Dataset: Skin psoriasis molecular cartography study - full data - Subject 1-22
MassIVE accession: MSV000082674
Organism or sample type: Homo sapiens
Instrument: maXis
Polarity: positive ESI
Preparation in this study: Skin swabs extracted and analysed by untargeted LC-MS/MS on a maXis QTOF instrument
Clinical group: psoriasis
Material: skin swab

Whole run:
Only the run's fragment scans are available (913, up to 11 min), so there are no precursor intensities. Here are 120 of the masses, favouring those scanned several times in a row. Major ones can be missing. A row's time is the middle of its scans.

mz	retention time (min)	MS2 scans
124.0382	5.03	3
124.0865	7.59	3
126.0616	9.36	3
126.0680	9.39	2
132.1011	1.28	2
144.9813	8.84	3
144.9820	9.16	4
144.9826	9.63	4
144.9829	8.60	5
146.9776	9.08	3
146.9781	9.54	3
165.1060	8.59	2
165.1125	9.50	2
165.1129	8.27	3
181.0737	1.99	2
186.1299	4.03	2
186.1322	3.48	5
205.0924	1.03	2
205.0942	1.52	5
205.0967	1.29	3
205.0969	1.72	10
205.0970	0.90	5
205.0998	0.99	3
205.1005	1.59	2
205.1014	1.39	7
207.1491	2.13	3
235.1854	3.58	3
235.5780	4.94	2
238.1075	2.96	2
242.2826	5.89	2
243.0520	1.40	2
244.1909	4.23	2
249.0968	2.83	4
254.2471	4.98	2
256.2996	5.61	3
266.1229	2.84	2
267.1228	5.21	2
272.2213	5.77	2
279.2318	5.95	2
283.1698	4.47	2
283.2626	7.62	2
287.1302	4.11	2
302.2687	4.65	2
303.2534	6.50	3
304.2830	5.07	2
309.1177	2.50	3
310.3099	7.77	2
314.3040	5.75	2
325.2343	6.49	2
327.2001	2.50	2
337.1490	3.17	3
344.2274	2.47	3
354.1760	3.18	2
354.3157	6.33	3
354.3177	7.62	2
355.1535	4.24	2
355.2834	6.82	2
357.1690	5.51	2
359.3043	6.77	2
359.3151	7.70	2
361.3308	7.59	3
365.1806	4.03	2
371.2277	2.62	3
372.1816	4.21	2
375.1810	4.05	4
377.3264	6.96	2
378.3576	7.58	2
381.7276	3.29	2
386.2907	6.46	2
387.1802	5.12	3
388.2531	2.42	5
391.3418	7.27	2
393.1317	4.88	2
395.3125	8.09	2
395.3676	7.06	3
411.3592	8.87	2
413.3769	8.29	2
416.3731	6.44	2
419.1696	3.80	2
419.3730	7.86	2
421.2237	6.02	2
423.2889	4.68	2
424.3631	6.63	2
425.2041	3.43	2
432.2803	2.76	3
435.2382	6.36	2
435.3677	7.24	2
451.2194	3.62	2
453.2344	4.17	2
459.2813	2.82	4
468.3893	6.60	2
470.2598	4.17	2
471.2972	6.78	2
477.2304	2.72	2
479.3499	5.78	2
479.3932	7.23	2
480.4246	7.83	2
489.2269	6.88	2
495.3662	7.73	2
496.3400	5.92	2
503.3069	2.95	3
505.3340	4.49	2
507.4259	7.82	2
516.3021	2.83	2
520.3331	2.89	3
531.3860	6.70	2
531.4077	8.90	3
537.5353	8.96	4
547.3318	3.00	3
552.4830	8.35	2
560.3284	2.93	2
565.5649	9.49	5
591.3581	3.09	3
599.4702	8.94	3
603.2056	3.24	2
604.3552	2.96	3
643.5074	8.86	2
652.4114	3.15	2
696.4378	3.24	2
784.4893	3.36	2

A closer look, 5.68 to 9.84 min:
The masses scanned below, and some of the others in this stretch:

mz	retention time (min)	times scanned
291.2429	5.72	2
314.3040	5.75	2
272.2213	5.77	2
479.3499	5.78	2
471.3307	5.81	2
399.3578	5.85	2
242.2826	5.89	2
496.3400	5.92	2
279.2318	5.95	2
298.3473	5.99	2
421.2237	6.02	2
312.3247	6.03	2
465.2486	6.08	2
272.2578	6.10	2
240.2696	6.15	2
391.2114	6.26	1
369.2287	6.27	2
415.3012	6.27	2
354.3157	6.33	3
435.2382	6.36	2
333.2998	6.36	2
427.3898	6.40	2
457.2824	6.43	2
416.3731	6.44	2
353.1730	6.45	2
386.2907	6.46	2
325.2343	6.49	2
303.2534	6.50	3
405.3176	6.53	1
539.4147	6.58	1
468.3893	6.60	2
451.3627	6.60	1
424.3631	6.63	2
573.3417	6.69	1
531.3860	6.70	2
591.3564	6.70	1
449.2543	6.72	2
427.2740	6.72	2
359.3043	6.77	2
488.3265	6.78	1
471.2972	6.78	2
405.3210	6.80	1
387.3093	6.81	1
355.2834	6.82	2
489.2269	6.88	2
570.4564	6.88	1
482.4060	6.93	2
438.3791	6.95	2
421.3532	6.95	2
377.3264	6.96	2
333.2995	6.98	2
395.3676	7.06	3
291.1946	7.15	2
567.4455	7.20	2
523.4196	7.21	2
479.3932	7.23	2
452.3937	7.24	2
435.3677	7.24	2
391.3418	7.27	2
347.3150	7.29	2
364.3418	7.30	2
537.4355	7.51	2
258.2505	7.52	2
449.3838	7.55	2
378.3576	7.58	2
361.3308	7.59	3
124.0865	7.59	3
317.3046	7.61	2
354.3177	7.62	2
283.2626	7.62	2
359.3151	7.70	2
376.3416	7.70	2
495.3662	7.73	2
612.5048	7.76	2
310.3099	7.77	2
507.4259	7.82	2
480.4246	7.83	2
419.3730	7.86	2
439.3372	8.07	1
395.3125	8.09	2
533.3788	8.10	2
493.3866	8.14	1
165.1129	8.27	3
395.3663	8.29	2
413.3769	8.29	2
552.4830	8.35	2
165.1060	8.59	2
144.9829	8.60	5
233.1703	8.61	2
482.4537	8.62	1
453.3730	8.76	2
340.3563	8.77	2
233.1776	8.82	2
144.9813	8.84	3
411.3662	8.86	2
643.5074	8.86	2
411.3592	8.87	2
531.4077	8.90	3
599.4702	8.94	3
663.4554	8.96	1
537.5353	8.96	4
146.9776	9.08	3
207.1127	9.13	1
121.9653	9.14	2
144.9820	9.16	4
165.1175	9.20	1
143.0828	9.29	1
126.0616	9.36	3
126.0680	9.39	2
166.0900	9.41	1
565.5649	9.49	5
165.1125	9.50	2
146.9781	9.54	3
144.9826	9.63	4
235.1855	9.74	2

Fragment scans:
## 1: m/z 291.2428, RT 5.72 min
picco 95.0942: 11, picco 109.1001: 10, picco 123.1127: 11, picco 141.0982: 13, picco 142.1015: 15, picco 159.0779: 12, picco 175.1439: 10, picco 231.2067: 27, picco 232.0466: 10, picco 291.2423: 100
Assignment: Not annotated.

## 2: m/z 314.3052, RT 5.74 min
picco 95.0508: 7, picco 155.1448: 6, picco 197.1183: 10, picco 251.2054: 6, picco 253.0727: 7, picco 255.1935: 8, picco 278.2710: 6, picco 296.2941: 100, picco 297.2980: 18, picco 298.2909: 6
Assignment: C19H40NO2+; most likely C19H39NO2 as [M+H]+. No structure assigned. Estimated probability 0.93.
Fragment ions: 296.2941 C19H38NO+ (H2O lost)

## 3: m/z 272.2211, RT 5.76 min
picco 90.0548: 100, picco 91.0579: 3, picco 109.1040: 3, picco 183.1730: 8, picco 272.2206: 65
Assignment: [M+H]+ of C15H29NO3; probably 2-(dodecanoylamino)propanoic acid, CCCCCCCCCCCC(=O)NC(C)C(=O)O or a near isomer. Estimated probability 0.82. Likely class: Carboxylic acids and derivatives.
Structure candidates for C15H29NO3 [M+H]+, most likely first: 0.40 2-(dodecanoylamino)propanoic acid, CCCCCCCCCCCC(=O)NC(C)C(=O)O; 0.17 N-Dodecanoyl-N-methylglycine, CCCCCCCCCCCC(=O)N(C)CC(=O)O; 0.43 none of these
Fragment ions: 90.0548 C3H8NO2+; 272.2206 precursor

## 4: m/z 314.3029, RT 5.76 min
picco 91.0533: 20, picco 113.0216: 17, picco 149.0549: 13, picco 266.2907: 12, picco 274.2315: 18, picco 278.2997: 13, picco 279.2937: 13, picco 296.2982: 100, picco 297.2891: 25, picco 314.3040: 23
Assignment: Ion formula C19H40NO2+; adduct and structure open. A better scan would help confirm this. Some main peaks are unassigned, so the spectrum may be mixed.

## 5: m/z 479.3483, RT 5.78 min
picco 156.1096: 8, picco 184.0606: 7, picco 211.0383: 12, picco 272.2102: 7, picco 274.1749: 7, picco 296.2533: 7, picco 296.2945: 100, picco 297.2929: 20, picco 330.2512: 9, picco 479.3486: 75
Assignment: Tentatively CCCCCCCCCCCCCCCC(=O)NCCC[N+](C)(C)CC(O)CS(=O)(=O)[O-] or a related isomer (C24H50N2O5S, [M+H]+). A better scan would help confirm this. Estimated probability 0.62.
Fragment ions: 184.0606 C8H10NO4+; 296.2945 C19H38NO+; 479.3486 precursor

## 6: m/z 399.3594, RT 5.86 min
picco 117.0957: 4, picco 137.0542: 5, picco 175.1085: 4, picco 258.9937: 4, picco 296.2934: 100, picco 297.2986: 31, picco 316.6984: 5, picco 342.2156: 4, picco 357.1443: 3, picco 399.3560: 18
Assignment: [M+H]+ of C23H46N2O3; probably pendecamaine, CCCCCCCCCCCCCCCC(=O)NCCC[N+](C)(C)CC(=O)[O-] or a near isomer. A better scan would help confirm this. Estimated probability 0.75.
Fragment ions: 175.1085 C7H15N2O3+; 296.2934 C19H38NO+; 399.3560 precursor

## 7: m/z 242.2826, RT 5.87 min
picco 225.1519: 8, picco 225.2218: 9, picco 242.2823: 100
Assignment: Ion formula C16H36N+; adduct and structure open. A better scan would help confirm this.

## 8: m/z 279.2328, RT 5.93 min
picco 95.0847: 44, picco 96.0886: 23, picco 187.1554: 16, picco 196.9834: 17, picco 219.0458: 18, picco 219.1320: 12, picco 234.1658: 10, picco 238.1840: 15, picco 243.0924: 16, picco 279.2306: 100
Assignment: Ion formula C18H31O2+; adduct and structure open. A better scan would help confirm this.

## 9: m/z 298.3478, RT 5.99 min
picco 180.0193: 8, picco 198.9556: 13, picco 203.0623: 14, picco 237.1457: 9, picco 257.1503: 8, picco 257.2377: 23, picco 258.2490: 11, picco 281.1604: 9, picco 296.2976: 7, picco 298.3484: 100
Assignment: Ion formula probably C20H44N+.

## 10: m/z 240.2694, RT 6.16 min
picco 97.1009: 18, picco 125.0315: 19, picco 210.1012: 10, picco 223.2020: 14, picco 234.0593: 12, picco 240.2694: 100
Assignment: Ion formula C16H34N+; adduct and structure open. A better scan would help confirm this.

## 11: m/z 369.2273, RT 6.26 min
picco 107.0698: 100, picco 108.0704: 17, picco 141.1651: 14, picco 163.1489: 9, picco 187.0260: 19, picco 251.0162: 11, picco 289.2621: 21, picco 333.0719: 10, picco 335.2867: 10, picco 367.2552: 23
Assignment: C17H37O6S+; most likely C17H36O6S as [M+H]+. No structure assigned. Estimated probability 0.73. Likely class: Organic sulfuric acids and derivatives. A better scan would help confirm this.
Structure candidates for C17H36O6S [M+H]+, most likely first: 0.33 2-(2-tridecoxyethoxy)ethyl hydrogen sulfate, CCCCCCCCCCCCCOCCOCCOS(=O)(=O)O; 0.09 2-(2-tridecan-2-yloxyethoxy)ethyl hydrogen sulfate, CCCCCCCCCCCC(C)OCCOCCOS(=O)(=O)O; 0.58 none of these
Fragment ions: 107.0698 C4H11O3+; 141.1651 C10H21+; 163.1489 C12H19+; 187.0260 C4H11O6S+

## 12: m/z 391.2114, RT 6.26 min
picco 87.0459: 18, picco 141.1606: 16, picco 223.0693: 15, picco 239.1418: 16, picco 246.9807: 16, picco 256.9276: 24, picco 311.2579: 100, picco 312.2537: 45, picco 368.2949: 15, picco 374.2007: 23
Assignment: Elutes with scan 11, and the two masses fit one molecule, C17H36O6S, as [M+H]+ there and [M+Na]+ here. So this ion is probably C17H36NaO6S+.

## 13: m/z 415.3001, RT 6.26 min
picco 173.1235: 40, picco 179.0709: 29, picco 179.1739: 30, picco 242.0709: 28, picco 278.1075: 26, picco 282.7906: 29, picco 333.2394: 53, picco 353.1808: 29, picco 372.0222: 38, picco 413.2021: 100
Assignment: Ion formula probably C21H44NaO6+. This ion alone may not settle the call.

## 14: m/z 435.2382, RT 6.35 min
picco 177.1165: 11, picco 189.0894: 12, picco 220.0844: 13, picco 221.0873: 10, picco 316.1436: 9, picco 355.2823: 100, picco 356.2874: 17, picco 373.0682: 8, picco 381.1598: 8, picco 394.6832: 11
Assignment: Tentatively 2-[2-(2-tridecoxyethoxy)ethoxy]ethyl hydrogen sulfate, CCCCCCCCCCCCCOCCOCCOCCOS(=O)(=O)O or a related isomer (C19H40O7S, [M+Na]+). Estimated probability 0.67.
Fragment ions: 355.2823 C19H40NaO4+ (SO3 lost)

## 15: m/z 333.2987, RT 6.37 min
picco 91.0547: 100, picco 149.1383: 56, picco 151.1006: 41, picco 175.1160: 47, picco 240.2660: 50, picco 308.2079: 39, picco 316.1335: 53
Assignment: Ion formula probably C19H41O4+. A better scan would help confirm this.

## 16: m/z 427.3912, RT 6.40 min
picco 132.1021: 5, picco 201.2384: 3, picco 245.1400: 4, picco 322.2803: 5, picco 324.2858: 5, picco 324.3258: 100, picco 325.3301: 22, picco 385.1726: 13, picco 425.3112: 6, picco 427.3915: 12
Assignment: Tentatively carboxymethyl-dimethyl-[3-(octadecanoylamino)propyl]azanium, CCCCCCCCCCCCCCCCCC(=O)NCCC[N+](C)(C)CC(=O)[O-] or a related isomer (C25H50N2O3, [M+H]+). Estimated probability 0.60.
Fragment ions: 132.1021 C6H14NO2+; 324.3258 C21H42NO+; 427.3915 precursor

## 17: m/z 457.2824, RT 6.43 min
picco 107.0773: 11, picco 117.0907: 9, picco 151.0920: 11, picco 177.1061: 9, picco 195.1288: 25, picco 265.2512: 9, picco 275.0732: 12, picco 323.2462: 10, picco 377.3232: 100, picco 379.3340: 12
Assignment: C21H45O8S+; most likely C21H44O8S as [M+H]+. No structure assigned.

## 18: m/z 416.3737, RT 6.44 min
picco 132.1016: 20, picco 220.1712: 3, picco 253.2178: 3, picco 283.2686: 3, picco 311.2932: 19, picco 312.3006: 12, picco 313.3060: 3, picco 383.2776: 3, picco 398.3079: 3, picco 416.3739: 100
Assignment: Ion formula probably C24H50NO4+. Estimated probability 0.79.
Structure candidates for C24H49NO4 [M+H]+, most likely first: 0.16 CCCCCCCCCCCCCCCCCC(=O)OCCN(CCO)CCO; 0.03 2-[2-(2-aminoethoxy)ethoxy]ethyl octadecanoate, CCCCCCCCCCCCCCCCCC(=O)OCCOCCOCCN; 0.81 none of these
Fragment ions: 132.1016 C6H14NO2+; 220.1712 C14H22NO+; 311.2932 C20H39O2+; 416.3739 precursor

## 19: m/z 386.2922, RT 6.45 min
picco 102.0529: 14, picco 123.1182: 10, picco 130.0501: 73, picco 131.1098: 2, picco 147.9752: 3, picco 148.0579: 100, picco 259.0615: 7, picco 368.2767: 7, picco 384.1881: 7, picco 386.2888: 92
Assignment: Ion formula probably C21H40NO5+. A better scan would help confirm this.

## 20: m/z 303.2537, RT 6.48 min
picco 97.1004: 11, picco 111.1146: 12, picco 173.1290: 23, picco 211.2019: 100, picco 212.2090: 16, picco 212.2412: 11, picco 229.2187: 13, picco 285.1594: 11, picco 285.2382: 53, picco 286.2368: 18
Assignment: Ion formula C17H35O4+; adduct and structure open. Some main peaks are unassigned, so the spectrum may be mixed.

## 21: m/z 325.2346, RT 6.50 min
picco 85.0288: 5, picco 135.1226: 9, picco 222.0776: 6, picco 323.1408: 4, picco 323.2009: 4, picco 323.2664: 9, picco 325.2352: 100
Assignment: Ion formula probably C17H34NaO4+. A better scan would help confirm this.

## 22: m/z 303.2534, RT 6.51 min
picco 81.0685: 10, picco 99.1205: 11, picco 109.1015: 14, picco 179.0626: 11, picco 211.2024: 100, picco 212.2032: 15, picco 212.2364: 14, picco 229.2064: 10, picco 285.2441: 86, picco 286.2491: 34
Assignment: Ion formula C17H35O4+; adduct and structure open. A better scan would help confirm this.

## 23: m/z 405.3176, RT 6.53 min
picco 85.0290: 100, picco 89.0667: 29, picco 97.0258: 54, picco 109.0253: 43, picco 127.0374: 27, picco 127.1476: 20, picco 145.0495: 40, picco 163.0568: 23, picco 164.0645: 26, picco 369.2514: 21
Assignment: Ion formula probably C22H45O6+. A better scan would help confirm this. Some main peaks are unassigned, so the spectrum may be mixed.

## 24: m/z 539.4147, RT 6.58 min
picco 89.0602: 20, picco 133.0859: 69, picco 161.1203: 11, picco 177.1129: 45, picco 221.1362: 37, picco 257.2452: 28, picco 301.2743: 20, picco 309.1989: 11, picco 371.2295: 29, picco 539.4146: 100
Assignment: C28H59O9+; most likely C28H58O9 as [M+H]+. No structure assigned. Estimated probability 0.91.
Structure candidates for C28H58O9 [M+H]+, most likely first: 0.50 Octaethylene glycol monododecyl ether, CCCCCCCCCCCCOCCOCCOCCOCCOCCOCCOCCOCCO; 0.50 none of these
Fragment ions: 89.0602 C4H9O2+; 133.0859 C6H13O3+; 177.1129 C8H17O4+; 301.2743 C18H37O3+; 371.2295 C16H35O9+; 539.4146 precursor

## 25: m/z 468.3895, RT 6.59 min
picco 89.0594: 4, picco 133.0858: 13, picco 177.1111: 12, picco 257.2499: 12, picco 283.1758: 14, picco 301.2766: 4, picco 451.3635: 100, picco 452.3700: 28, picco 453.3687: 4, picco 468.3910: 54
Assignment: Tentatively Hexaethylene glycol monododecyl ether, CCCCCCCCCCCCOCCOCCOCCOCCOCCOCCO or a related isomer (C24H50O7, [M+NH4]+). Estimated probability 0.70. Likely class: Organooxygen compounds.
Fragment ions: 283.1758 C12H27O7+; 451.3635 C24H51O7+ (NH3 lost); 468.3910 precursor

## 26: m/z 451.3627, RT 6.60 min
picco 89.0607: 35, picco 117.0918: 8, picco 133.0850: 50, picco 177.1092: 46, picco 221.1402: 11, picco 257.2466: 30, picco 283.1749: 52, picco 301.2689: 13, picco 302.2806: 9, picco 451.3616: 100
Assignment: Appears at about the same time as scan 25, and the two masses fit one molecule, C24H50O7, as [M+NH4]+ there and [M+H]+ here. That would make the ion C24H51O7+.
Structure candidates for C24H50O7 [M+H]+, most likely first: 0.46 Hexaethylene glycol monododecyl ether, CCCCCCCCCCCCOCCOCCOCCOCCOCCOCCO; 0.54 none of these
Fragment ions: 117.0918 C6H13O2+; 257.2466 C16H33O2+; 283.1749 C12H27O7+; 451.3616 precursor

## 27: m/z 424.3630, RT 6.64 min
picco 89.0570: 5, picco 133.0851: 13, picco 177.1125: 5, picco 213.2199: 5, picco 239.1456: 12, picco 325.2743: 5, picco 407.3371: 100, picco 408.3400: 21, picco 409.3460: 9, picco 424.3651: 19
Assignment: [M+NH4]+ of C22H46O6; probably Laureth-5, CCCCCCCCCCCCOCCOCCOCCOCCOCCO or a near isomer. Estimated probability 0.79.
Fragment ions: 213.2199 C14H29O+; 325.2743 C20H37O3+; 407.3371 C22H47O6+ (NH3 lost); 424.3651 precursor

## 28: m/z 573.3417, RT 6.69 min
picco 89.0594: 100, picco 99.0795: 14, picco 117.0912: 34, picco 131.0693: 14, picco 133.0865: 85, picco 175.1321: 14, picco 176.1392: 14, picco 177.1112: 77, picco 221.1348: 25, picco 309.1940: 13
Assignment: Small ions: 89.0594 C4H9O2+. Possible markers: 89.0594 (polyethylene glycol unit).

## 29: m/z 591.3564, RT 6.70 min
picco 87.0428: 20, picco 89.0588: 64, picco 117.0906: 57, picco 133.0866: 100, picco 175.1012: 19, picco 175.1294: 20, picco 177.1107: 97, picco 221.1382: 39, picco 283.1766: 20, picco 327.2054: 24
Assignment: [M+H]+ of C26H54O14, probably HO-PEG13-OH, OCCOCCOCCOCCOCCOCCOCCOCCOCCOCCOCCOCCOCCO. Estimated probability 0.83. Likely class: Organooxygen compounds.
Structure candidates for C26H54O14 [M+H]+, most likely first: 0.83 HO-PEG13-OH, OCCOCCOCCOCCOCCOCCOCCOCCOCCOCCOCCOCCOCCO; 0.17 none of these
Fragment ions: 89.0588 C4H9O2+; 117.0906 C6H13O2+; 133.0866 C6H13O3+; 221.1382 C10H21O5+; 283.1766 C12H27O7+

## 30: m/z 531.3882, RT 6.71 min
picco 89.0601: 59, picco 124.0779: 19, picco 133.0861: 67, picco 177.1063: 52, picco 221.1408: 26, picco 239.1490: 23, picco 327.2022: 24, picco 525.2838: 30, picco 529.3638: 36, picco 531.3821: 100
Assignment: Small ions: 89.0601 C4H9O2+. Possible markers: 89.0601 (polyethylene glycol unit).

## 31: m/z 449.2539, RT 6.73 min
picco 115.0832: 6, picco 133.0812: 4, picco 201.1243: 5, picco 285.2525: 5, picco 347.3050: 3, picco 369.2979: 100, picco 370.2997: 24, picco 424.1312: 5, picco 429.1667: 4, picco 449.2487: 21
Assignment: Tentatively 2-[2-(2-tetradecoxyethoxy)ethoxy]ethyl hydrogen sulfate, CCCCCCCCCCCCCCOCCOCCOCCOS(=O)(=O)O or a related isomer (C20H42O7S, [M+Na]+). A better scan would help confirm this. Estimated probability 0.50.
Fragment ions: 369.2979 C20H42NaO4+ (SO3 lost)

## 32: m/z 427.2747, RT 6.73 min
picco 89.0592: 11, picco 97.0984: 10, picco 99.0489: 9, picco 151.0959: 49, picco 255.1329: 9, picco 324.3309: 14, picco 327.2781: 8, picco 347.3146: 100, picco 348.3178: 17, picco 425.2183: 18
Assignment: Appears at about the same time as scan 31, and the two masses fit one molecule, C20H42O7S, as [M+Na]+ there and [M+H]+ here. The ion is then C20H43O7S+.
Structure candidates for C20H42O7S [M+H]+, most likely first: 0.27 2-[2-(2-tetradecoxyethoxy)ethoxy]ethyl hydrogen sulfate, CCCCCCCCCCCCCCOCCOCCOCCOS(=O)(=O)O; 0.73 none of these
Fragment ions: 89.0592 C4H9O2+; 151.0959 C6H15O4+; 347.3146 C20H43O4+ (SO3 lost)

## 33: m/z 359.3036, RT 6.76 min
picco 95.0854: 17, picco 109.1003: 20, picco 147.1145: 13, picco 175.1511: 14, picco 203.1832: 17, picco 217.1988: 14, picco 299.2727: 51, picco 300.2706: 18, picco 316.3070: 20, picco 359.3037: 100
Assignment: Small ions: 95.0854 C7H11+.

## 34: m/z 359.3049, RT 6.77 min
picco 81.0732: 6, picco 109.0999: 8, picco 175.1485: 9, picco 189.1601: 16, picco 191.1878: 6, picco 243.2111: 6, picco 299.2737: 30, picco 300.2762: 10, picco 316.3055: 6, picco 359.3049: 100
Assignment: Not annotated.

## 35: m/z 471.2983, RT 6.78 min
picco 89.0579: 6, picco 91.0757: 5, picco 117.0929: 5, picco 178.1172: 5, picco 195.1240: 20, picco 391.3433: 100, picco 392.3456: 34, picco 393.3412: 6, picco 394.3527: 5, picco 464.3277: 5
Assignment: Tentatively CCCCCCCCCCCCCCOCCOCCOCCOCCOS(=O)(=O)O or a related isomer (C22H46O8S, [M+H]+). A better scan would help confirm this. Estimated probability 0.66.
Fragment ions: 91.0757 C4H11O2+; 195.1240 C8H19O5+; 391.3433 C22H47O5+ (SO3 lost)

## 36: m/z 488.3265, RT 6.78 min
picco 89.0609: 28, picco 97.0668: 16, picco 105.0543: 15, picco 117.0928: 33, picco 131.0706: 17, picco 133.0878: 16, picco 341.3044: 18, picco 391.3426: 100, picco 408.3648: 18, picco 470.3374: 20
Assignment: Comes out with scan 35, and together they fit one molecule, C22H46O8S, as [M+H]+ there and [M+NH4]+ here. Tentatively CCCCCCCCCCCCCCOCCOCCOCCOCCOS(=O)(=O)O or a related isomer (C22H46O8S, [M+NH4]+). Estimated probability 0.55. Likely class: Organic sulfuric acids and derivatives. A better scan would help confirm this.
Fragment ions: 89.0609 C4H9O2+; 105.0543 C4H9O3+; 131.0706 C6H11O3+; 341.3044 C21H41O3+; 391.3426 C22H47O5+ (H3NO3S lost)

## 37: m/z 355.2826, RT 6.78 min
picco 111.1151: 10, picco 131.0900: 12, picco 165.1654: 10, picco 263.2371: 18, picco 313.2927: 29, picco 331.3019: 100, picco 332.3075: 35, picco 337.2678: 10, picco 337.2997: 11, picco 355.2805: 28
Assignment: Ion formula C21H39O4+; adduct and structure open. A better scan would help confirm this. Some main peaks are unassigned, so the spectrum may be mixed.

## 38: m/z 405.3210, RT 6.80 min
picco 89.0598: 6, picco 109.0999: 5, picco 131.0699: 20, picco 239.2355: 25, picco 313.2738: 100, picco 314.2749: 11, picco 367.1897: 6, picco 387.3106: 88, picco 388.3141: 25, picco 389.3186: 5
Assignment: C22H45O6+; most likely C22H44O6 as [M+H]+. No structure assigned. Estimated probability 0.98. Likely class: Glycerolipids.
Structure candidates for C22H44O6 [M+H]+, most likely first: 0.45 [3-(2,3-dihydroxypropoxy)-2-hydroxypropyl] hexadecanoate, CCCCCCCCCCCCCCCC(=O)OCC(O)COCC(O)CO; 0.55 none of these
Fragment ions: 131.0699 C6H11O3+; 239.2355 C16H31O+; 313.2738 C19H37O3+ (C3H8O3 lost); 387.3106 C22H43O5+ (H2O lost)

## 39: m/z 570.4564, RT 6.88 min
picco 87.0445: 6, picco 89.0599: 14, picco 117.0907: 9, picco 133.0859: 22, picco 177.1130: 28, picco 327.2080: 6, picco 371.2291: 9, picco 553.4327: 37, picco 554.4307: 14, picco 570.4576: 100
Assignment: Ion formula C29H64NO9+; adduct and structure open. Estimated probability 0.97.
Fragment ions: 87.0445 C4H7O2+; 89.0599 C4H9O2+; 117.0907 C6H13O2+; 133.0859 C6H13O3+; 177.1130 C8H17O4+; 371.2291 C16H35O9+; 553.4327 C29H61O9+ (NH3 lost); 554.4307 C28H60NO9+ (CH4 lost); 570.4576 precursor

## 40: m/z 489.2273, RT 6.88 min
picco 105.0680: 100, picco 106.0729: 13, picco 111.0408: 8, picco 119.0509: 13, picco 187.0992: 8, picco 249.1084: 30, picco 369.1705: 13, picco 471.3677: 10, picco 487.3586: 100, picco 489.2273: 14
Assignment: Ion formula probably C30H33O6+. This ion alone may not settle the call. Some main peaks are unassigned, so the spectrum may be mixed.

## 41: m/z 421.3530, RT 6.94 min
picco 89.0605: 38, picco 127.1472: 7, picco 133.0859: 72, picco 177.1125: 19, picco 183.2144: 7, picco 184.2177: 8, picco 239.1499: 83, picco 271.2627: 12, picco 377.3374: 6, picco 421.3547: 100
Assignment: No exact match. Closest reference: Laureth-5, CCCCCCCCCCCCOCCOCCOCCOCCOCCO ([M+H]+ 407.3367), shifted by +14.0157 (+CH2). (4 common, 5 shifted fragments) Formula C23H48O6, [M+H]+. The link is tentative.
Fragment ions: 127.1472 C9H19+; 239.1499 C10H23O6+; 421.3547 precursor

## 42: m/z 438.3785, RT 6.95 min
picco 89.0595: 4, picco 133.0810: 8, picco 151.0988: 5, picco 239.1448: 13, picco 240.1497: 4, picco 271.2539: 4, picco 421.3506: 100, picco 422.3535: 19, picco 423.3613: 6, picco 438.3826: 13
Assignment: Appears at about the same time as scan 41, and together they fit one molecule, C23H48O6, as [M+H]+ there and [M+NH4]+ here. That would make the ion C23H52NO6+.
Structure candidates for C23H48O6 [M+NH4]+, most likely first: 0.10 2-[2-[2-[2-(2-tridecoxyethoxy)ethoxy]ethoxy]ethoxy]ethanol, CCCCCCCCCCCCCOCCOCCOCCOCCOCCO; 0.03 CC(C)CCCCCCCCCCOCCOCCOCCOCCOCCO; 0.87 none of these
Fragment ions: 421.3506 C23H49O6+ (NH3 lost); 438.3826 precursor

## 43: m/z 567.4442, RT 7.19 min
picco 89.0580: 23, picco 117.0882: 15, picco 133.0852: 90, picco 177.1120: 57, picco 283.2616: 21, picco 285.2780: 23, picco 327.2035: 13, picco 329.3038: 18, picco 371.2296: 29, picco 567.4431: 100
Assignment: C30H63O9+; most likely C30H62O9 as [M+H]+. No structure assigned. Estimated probability 0.91. Likely class: Organooxygen compounds.
Structure candidates for C30H62O9 [M+H]+, most likely first: 0.49 CCCCCCCCCCCCCCOCCOCCOCCOCCOCCOCCOCCOCCO; 0.51 none of these
Fragment ions: 133.0852 C6H13O3+; 177.1120 C8H17O4+; 283.2616 C18H35O2+; 285.2780 C18H37O2+; 327.2035 C14H31O8+; 329.3038 C20H41O3+; 371.2296 C16H35O9+; 567.4431 precursor

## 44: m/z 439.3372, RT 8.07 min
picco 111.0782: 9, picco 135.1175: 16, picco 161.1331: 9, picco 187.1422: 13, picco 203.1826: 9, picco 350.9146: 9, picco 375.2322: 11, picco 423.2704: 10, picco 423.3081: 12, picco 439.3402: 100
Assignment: Small ions: 161.1331 C12H17+, 135.1175 C10H15+.

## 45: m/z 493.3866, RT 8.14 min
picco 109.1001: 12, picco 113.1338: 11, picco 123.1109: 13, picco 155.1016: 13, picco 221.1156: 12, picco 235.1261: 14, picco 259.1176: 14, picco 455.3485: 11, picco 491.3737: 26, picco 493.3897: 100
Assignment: Small ions: 113.1338 C8H17+.

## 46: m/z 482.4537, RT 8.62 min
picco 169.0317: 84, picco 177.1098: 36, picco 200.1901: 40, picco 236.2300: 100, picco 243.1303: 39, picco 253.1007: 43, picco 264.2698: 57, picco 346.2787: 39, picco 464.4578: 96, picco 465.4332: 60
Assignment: Not annotated.

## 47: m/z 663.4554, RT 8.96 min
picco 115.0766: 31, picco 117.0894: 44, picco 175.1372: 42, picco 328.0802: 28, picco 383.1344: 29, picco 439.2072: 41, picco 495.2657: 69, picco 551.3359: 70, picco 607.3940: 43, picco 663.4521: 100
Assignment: C42H64O4P+; most likely C42H63O4P as [M+H]+. No structure assigned.

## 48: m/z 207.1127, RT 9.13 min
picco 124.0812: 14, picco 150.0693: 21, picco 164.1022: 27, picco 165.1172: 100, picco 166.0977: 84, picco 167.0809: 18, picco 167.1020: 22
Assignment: Ion formula probably C11H15N2O2+. This ion alone may not settle the call.

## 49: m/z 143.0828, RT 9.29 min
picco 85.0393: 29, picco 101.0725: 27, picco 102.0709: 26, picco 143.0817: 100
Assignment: Ion formula probably C6H11N2O2+.

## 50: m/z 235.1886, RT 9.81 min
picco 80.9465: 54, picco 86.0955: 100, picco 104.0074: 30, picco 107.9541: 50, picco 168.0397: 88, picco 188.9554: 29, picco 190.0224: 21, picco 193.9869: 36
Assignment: Small ions: 86.0955 C5H12N+. Possible markers: 86.0955 (leucine or isoleucine immonium).

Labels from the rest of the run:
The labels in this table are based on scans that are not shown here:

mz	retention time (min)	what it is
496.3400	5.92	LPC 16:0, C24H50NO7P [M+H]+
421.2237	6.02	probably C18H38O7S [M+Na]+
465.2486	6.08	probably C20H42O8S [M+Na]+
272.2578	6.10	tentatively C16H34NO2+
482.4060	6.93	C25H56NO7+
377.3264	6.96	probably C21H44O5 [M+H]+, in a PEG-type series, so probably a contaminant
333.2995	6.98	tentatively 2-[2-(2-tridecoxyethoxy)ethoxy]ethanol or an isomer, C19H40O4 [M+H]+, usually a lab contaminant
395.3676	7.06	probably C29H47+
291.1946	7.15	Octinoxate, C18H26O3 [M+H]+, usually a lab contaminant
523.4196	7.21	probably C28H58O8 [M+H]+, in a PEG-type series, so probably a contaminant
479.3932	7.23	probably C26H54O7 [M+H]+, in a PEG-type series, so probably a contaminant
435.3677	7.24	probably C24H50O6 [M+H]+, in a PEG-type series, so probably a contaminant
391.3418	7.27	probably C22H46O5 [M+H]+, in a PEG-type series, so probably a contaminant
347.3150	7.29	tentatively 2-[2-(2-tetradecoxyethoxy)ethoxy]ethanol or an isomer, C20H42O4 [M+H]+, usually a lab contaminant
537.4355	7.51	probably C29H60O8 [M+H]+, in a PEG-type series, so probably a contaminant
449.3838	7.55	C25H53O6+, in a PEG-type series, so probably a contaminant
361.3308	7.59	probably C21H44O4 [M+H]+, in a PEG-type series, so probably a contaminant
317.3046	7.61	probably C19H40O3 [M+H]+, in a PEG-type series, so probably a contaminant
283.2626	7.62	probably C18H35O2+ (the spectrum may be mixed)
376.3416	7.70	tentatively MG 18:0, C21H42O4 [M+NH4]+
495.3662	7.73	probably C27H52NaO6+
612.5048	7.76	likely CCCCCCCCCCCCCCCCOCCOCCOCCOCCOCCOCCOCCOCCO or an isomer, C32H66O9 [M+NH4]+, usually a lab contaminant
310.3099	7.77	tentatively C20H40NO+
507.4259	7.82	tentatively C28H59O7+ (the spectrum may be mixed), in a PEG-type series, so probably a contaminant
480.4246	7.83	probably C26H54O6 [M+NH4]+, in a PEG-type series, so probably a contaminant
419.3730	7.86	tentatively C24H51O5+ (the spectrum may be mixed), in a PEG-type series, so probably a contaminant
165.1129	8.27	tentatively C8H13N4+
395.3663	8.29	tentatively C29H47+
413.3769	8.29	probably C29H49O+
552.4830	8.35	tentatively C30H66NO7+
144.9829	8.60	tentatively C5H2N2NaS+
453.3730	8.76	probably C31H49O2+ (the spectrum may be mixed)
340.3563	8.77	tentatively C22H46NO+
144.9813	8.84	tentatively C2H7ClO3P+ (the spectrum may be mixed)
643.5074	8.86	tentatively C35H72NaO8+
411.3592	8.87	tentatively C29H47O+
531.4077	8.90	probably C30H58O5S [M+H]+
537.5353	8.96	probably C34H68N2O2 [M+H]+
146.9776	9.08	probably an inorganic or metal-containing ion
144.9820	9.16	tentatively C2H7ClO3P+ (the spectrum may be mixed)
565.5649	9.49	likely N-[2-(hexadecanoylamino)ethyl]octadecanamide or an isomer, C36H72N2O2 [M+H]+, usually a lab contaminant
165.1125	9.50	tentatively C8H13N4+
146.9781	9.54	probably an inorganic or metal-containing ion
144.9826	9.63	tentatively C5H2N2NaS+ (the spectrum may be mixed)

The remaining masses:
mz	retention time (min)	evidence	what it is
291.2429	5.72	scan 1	unknown
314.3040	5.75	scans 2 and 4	probably C19H39NO2 [M+H]+
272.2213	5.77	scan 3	likely 2-(dodecanoylamino)propanoic acid or an isomer, C15H29NO3 [M+H]+
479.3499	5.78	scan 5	tentatively CCCCCCCCCCCCCCCC(=O)NCCC[N+](C)(C)CC(O)CS(=O)(=O)[O-] or an isomer, C24H50N2O5S [M+H]+, usually a lab contaminant
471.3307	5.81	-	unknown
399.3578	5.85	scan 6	likely pendecamaine or an isomer, C23H46N2O3 [M+H]+, usually a lab contaminant
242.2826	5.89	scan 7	probably C16H36N+
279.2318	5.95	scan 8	probably C18H31O2+
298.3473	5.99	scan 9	tentatively C20H44N+
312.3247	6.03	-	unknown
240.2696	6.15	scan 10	probably C16H34N+
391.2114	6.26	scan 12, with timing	probably [M+Na]+ of the molecule that gives 369.2287 (C17H36O6S)
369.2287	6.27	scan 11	probably C17H36O6S [M+H]+
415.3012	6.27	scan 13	tentatively C21H44NaO6+
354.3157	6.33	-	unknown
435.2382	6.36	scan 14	tentatively 2-[2-(2-tridecoxyethoxy)ethoxy]ethyl hydrogen sulfate or an isomer, C19H40O7S [M+Na]+, usually a lab contaminant
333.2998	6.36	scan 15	tentatively C19H41O4+
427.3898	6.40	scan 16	tentatively carboxymethyl-dimethyl-[3-(octadecanoylamino)propyl]azanium or an isomer, C25H50N2O3 [M+H]+, usually a lab contaminant
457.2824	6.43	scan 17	probably C21H44O8S [M+H]+
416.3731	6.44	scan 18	tentatively C24H50NO4+
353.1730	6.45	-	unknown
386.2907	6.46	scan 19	tentatively C21H40NO5+
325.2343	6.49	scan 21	tentatively C17H34NaO4+
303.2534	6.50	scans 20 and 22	probably C17H35O4+ (the spectrum may be mixed)
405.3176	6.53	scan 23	tentatively C22H45O6+ (the spectrum may be mixed)
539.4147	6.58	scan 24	probably C28H58O9 [M+H]+
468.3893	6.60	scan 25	tentatively Hexaethylene glycol monododecyl ether or an isomer, C24H50O7 [M+NH4]+, usually a lab contaminant
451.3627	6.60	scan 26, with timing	probably [M+H]+ of the molecule that gives 468.3893 (tentatively Hexaethylene glycol monododecyl ether or an isomer), usually a lab contaminant
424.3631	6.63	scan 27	likely Laureth-5 or an isomer, C22H46O6 [M+NH4]+, usually a lab contaminant
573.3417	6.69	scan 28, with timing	probably [M+H-H2O]+ of the molecule that gives 591.3564 (likely HO-PEG13-OH), usually a lab contaminant
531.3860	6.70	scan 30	unknown
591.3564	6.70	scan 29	likely HO-PEG13-OH, C26H54O14 [M+H]+, usually a lab contaminant
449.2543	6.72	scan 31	tentatively 2-[2-(2-tetradecoxyethoxy)ethoxy]ethyl hydrogen sulfate or an isomer, C20H42O7S [M+Na]+, usually a lab contaminant
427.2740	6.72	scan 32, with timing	probably [M+H]+ of the molecule that gives 449.2543 (C20H42O7S), usually a lab contaminant
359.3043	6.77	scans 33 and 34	unknown
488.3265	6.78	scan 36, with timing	probably [M+NH4]+ of the molecule that gives 471.2972 (tentatively CCCCCCCCCCCCCCOCCOCCOCCOCCOS(=O)(=O)O or an isomer), usually a lab contaminant
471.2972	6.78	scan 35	tentatively CCCCCCCCCCCCCCOCCOCCOCCOCCOS(=O)(=O)O or an isomer, C22H46O8S [M+H]+, usually a lab contaminant
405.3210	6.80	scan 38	probably C22H44O6 [M+H]+
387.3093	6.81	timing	probably [M+H-H2O]+ of the molecule that gives 405.3210 (C22H44O6)
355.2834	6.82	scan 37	probably C21H39O4+ (the spectrum may be mixed)
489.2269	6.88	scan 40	tentatively C30H33O6+ (the spectrum may be mixed)
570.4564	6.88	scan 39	C29H64NO9+
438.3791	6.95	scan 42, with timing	probably [M+NH4]+ of the molecule that gives 421.3532 (C23H48O6), in a PEG-type series, so probably a contaminant
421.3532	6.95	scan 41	probably C23H48O6 [M+H]+, in a PEG-type series, so probably a contaminant
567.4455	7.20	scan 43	probably C30H62O9 [M+H]+, in a PEG-type series, so probably a contaminant
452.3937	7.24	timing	probably [M+NH4]+ of the molecule that gives 435.3677 (C24H50O6), in a PEG-type series, so probably a contaminant
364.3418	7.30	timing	probably [M+NH4]+ of the molecule that gives 347.3150 (tentatively 2-[2-(2-tetradecoxyethoxy)ethoxy]ethanol or an isomer), usually a lab contaminant
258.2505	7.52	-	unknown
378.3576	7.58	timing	probably [M+NH4]+ of the molecule that gives 361.3308 (C21H44O4), in a PEG-type series, so probably a contaminant
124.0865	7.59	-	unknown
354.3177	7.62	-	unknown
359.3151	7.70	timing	probably [M+H]+ of the molecule that gives 376.3416 (tentatively MG 18:0)
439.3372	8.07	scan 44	unknown
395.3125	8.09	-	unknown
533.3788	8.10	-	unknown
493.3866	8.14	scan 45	unknown
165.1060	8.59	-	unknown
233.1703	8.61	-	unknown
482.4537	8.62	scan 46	unknown
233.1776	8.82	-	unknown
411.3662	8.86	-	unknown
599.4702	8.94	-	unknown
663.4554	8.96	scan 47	probably C42H63O4P [M+H]+
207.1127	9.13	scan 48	tentatively C11H15N2O2+
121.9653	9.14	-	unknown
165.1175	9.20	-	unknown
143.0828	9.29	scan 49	tentatively C6H11N2O2+
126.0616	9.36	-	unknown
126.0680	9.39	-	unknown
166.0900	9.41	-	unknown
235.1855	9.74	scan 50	unknown

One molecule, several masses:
- At 6.27 min, 2 masses probably come from one molecule, C17H36O6S: 369.2287 [M+H]+ and 391.2114 [M+Na]+.
- At 6.60 min, 2 masses probably come from one molecule, tentatively Hexaethylene glycol monododecyl ether or an isomer (C24H50O7), usually a lab contaminant: 468.3893 [M+NH4]+ and 451.3627 [M+H]+.
- At 6.70 min, 2 masses probably come from one molecule, likely HO-PEG13-OH (C26H54O14), usually a lab contaminant: 591.3564 [M+H]+ and 573.3417 [M+H-H2O]+.
- At 6.72 min, 2 masses probably come from one molecule, tentatively 2-[2-(2-tetradecoxyethoxy)ethoxy]ethyl hydrogen sulfate or an isomer (C20H42O7S), usually a lab contaminant: 449.2543 [M+Na]+ and 427.2740 [M+H]+.
- At 6.78 min, 2 masses probably come from one molecule, tentatively CCCCCCCCCCCCCCOCCOCCOCCOCCOS(=O)(=O)O or an isomer (C22H46O8S), usually a lab contaminant: 471.2972 [M+H]+ and 488.3265 [M+NH4]+.
- At 6.80 min, 2 masses probably come from one molecule, C22H44O6: 405.3210 [M+H]+ and 387.3093 [M+H-H2O]+.
- At 6.95 min, 2 masses probably come from one molecule, C23H48O6, in a PEG-type series, so probably a contaminant: 421.3532 [M+H]+ and 438.3791 [M+NH4]+.
- At 7.24 min, 2 masses probably come from one molecule, C24H50O6, in a PEG-type series, so probably a contaminant: 435.3677 [M+H]+ and 452.3937 [M+NH4]+.
- At 7.29 min, 2 masses probably come from one molecule, tentatively 2-[2-(2-tetradecoxyethoxy)ethoxy]ethanol or an isomer (C20H42O4), usually a lab contaminant: 347.3150 [M+H]+ and 364.3418 [M+NH4]+.
- At 7.59 min, 2 masses probably come from one molecule, C21H44O4, in a PEG-type series, so probably a contaminant: 361.3308 [M+H]+ and 378.3576 [M+NH4]+.
- At 7.70 min, 2 masses probably come from one molecule, tentatively MG 18:0 (C21H42O4): 376.3416 [M+NH4]+ and 359.3151 [M+H]+.